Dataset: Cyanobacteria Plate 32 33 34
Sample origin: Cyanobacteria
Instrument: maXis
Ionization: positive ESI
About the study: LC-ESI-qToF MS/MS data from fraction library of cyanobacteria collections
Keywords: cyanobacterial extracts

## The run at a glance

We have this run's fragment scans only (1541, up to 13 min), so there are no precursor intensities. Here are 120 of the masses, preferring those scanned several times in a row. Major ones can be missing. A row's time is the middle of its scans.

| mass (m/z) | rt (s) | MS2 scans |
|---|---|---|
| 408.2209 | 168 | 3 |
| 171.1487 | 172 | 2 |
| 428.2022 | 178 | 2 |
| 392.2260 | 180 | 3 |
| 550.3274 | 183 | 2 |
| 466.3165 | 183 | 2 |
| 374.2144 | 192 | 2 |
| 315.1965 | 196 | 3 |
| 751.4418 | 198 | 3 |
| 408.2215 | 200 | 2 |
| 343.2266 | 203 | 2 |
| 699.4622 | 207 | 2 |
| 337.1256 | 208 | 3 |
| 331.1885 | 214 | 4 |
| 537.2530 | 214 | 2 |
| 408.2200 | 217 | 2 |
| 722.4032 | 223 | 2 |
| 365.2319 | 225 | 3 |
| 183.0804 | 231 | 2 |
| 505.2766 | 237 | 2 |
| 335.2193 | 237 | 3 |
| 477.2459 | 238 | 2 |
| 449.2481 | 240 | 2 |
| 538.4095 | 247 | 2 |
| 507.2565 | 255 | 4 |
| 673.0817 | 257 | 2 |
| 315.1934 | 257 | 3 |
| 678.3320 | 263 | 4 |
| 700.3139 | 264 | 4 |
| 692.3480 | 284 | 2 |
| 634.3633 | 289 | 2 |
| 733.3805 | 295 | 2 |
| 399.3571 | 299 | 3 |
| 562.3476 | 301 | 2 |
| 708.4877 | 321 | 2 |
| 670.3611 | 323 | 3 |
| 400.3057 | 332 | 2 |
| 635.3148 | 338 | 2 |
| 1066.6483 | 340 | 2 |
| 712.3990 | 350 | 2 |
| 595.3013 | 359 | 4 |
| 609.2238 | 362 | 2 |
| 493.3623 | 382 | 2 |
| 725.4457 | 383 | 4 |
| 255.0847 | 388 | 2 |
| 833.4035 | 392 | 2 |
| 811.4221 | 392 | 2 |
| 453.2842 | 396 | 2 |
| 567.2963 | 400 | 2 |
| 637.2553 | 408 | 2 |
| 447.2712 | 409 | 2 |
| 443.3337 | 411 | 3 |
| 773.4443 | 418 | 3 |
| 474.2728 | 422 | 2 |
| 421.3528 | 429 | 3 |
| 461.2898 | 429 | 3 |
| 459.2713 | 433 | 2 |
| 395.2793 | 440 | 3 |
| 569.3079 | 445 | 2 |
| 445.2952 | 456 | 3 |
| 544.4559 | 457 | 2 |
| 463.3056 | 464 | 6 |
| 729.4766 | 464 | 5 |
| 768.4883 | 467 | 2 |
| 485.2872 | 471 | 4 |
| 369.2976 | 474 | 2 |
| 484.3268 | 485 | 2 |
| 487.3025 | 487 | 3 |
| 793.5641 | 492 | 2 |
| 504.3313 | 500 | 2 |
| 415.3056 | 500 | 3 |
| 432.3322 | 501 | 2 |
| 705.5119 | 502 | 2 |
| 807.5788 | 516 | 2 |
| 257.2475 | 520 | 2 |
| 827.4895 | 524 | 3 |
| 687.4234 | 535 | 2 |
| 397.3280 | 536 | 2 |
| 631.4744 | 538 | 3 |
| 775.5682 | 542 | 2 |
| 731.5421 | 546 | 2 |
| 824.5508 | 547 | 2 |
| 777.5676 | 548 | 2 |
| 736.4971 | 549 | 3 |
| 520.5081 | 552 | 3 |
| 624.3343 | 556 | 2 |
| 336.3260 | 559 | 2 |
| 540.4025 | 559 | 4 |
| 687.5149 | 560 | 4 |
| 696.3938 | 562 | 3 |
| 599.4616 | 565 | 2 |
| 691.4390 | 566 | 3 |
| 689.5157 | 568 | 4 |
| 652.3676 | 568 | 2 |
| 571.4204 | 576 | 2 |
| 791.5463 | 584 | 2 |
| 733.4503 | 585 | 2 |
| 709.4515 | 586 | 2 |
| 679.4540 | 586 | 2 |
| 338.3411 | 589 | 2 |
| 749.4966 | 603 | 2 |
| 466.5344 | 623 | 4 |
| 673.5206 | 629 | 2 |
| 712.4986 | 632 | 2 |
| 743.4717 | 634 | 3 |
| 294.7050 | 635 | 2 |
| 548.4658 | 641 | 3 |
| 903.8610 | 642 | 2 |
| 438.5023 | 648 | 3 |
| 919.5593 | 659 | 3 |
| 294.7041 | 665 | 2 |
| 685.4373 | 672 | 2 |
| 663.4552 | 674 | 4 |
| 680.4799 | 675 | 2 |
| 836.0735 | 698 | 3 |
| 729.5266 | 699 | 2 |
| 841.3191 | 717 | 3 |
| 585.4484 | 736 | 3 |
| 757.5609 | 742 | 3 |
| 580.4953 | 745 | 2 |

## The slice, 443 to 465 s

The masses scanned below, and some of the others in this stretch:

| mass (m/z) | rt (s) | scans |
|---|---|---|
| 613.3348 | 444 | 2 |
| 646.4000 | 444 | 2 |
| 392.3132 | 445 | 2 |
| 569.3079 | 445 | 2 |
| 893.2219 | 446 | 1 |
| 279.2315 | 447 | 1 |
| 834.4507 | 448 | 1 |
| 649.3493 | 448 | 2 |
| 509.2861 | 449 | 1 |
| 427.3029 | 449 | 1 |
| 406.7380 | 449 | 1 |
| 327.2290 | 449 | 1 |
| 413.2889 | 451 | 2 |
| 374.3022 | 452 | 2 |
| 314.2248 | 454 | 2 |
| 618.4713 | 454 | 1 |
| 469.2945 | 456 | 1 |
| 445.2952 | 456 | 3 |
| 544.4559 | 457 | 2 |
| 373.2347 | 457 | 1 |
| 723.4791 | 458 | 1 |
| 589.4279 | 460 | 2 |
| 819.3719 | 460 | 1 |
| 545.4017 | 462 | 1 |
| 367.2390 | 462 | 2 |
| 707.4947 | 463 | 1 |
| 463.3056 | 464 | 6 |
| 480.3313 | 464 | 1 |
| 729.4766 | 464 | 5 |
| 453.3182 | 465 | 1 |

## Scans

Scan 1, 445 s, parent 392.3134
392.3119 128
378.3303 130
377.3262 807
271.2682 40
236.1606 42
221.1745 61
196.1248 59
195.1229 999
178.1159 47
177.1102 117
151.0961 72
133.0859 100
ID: Best ion formula, uncertain: C24H42NO3+. A better scan would help confirm this. Much of the strong signal is not assigned to this ion.

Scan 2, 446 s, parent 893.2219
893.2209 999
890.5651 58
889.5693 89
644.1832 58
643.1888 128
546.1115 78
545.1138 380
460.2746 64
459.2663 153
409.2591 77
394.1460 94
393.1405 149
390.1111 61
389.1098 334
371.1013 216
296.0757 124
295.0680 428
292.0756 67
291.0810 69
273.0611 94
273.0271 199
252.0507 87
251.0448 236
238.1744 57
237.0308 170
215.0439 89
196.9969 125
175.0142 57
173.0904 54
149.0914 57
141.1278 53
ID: Small ions: 149.0914 C5H13N2O3+, 141.1278 C9H17O+.

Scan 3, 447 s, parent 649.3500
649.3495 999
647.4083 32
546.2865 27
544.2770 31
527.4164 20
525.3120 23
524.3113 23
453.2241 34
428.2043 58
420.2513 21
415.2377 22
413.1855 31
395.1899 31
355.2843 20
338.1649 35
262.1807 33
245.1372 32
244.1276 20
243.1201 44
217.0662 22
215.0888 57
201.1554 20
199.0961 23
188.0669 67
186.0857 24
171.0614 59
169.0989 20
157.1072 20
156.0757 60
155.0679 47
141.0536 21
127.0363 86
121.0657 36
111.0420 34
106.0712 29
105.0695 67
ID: Small ions: 121.0657 C8H9O+, 105.0695 C8H9+.

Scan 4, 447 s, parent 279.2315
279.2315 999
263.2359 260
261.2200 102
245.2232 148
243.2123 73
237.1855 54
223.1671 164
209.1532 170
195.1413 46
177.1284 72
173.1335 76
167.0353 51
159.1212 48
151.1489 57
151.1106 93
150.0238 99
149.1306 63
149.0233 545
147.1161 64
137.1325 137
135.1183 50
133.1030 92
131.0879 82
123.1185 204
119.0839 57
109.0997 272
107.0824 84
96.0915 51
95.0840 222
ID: The ion is C18H31O2+. A better scan would help confirm this.

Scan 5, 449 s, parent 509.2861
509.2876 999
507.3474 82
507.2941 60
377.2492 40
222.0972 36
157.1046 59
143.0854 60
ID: Best ion formula, uncertain: C29H42NaO6+. A better scan would help confirm this.

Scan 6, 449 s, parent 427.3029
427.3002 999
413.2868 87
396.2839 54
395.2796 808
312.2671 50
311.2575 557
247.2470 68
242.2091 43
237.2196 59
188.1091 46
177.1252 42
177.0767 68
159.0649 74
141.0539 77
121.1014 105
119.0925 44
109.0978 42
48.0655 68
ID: Small ions: 121.1014 C9H13+. Ranked ion formulas (unconfirmed): C24H43O6+ 0.15.

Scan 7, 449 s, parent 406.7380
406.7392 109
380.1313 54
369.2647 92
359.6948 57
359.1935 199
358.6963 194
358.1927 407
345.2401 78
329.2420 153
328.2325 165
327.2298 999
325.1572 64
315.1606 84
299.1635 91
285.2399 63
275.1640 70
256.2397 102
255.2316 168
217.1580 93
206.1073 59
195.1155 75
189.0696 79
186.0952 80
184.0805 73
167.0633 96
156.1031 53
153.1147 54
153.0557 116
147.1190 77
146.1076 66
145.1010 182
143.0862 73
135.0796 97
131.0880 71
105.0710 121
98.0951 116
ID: Small ions: 145.1010 C11H13+, 143.0862 C11H11+.

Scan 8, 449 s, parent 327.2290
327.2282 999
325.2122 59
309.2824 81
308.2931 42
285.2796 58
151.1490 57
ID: Best ion formula, uncertain: C20H32NaO2+. A better scan would help confirm this.

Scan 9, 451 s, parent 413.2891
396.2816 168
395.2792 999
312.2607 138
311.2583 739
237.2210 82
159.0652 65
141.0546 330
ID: Best ion formula, uncertain: C23H41O6+.
Peaks:
  141.0546 = C7H9O3+
  159.0652 = C7H11O4+
  237.2210 = C16H29O+ loss of C7H12O5
  311.2583 = C19H35O3+ loss of C4H6O3
  395.2792 = C23H39O5+ loss of H2O

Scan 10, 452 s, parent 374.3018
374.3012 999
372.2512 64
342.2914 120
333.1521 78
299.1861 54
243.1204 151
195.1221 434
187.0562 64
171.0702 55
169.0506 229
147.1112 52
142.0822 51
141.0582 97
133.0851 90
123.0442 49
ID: The ion is C22H41NNaO2+. Another ion of the same compound would help confirm this.

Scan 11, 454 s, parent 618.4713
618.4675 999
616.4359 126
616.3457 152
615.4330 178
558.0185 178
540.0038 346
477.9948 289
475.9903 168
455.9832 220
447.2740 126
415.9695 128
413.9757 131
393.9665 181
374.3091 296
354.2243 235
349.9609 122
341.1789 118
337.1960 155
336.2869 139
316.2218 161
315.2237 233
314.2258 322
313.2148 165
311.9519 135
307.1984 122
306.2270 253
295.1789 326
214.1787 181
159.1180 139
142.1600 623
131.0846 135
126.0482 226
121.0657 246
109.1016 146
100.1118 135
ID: Small ions: 142.1600 C9H20N+, 121.0657 C8H9O+, 109.1016 C8H13+, 100.1118 C6H14N+.

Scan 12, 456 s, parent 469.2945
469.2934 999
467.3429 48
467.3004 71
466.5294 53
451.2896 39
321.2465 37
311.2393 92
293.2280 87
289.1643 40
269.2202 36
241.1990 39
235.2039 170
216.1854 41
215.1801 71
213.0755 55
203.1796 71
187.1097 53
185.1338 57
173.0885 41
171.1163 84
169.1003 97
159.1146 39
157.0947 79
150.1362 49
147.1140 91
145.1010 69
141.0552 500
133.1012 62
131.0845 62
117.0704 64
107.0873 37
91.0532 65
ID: Small ions: 171.1163 C13H15+, 145.1010 C11H13+, 141.0552 C7H9O3+, 133.1012 C10H13+, 117.0704 C9H9+.

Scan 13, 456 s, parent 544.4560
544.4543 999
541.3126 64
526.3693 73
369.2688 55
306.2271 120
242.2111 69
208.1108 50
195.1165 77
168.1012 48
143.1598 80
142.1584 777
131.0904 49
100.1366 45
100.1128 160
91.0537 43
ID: Ranked ion formulas (unconfirmed): C31H62NO6+ 0.56. If C31H62NO6+: assigned product ions: 306.2271 C15H32NO5+, 242.2111 C14H28NO2+, 195.1165 C15H15+, 168.1012 C9H14NO2+, 91.0537 C7H7+.

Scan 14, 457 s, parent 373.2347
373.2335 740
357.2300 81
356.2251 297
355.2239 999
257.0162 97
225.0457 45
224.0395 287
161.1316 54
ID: Best ion formula, uncertain: C21H34NaO4+.
Peaks:
  161.1316 = C12H17+
  355.2239 = C21H32NaO3+ loss of H2O
  373.2335 = precursor

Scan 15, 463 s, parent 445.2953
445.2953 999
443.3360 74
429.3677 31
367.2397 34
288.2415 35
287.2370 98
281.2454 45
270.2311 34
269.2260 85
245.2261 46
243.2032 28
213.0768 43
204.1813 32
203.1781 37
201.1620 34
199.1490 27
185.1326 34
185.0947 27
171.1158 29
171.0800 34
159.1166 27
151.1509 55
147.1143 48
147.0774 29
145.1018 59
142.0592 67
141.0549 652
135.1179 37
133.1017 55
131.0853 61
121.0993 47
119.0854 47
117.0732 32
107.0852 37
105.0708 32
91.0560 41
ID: Best ion formula, uncertain: C27H41O5+.
Peaks:
  105.0708 = C8H9+
  107.0852 = C8H11+
  119.0854 = C9H11+
  131.0853 = C10H11+
  133.1017 = C10H13+
  141.0549 = C7H9O3+
  145.1018 = C11H13+
  159.1166 = C12H15+
  171.0800 = C12H11O+
  171.1158 = C13H15+
  185.1326 = C14H17+
  199.1490 = C15H19+
  203.1781 = C15H23+
  213.0768 = C10H13O5+
  245.2261 = C18H29+
  269.2260 = C20H29+ loss of C7H12O5
  287.2370 = C20H31O+ loss of C7H10O4
  445.2953 = precursor

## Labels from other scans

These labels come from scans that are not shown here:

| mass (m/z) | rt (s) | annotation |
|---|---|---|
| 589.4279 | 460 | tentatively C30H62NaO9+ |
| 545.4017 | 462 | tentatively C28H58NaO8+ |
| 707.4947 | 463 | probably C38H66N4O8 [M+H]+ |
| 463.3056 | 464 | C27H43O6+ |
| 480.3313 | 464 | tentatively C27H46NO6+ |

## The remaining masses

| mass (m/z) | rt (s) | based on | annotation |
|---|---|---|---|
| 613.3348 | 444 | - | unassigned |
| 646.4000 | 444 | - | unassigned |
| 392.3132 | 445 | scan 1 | tentatively C24H42NO3+ (the spectrum may be mixed) |
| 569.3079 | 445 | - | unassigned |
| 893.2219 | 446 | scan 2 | unassigned |
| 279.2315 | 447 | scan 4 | probably C18H31O2+ |
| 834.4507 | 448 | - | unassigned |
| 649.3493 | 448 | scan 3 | unassigned |
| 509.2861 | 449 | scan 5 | tentatively C29H42NaO6+ |
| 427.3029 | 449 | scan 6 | unassigned |
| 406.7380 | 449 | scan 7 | unassigned |
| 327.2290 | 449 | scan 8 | tentatively C20H32NaO2+ |
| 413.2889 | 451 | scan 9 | tentatively C23H41O6+ |
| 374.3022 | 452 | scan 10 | probably C22H41NNaO2+ |
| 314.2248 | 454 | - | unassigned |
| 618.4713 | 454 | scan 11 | unassigned |
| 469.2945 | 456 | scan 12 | unassigned |
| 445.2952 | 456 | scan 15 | tentatively C27H41O5+ |
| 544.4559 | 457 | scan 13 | unassigned |
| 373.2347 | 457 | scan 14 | tentatively C21H34NaO4+ |
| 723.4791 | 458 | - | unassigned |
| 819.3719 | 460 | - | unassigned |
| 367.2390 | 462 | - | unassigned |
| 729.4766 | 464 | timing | probably [M+Na]+ of the molecule that gives 707.4947 (C38H66N4O8) |
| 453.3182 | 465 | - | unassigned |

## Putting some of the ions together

- At 463 s, 2 masses probably come from one molecule, C38H66N4O8: 707.4947 [M+H]+ and 729.4766 [M+Na]+.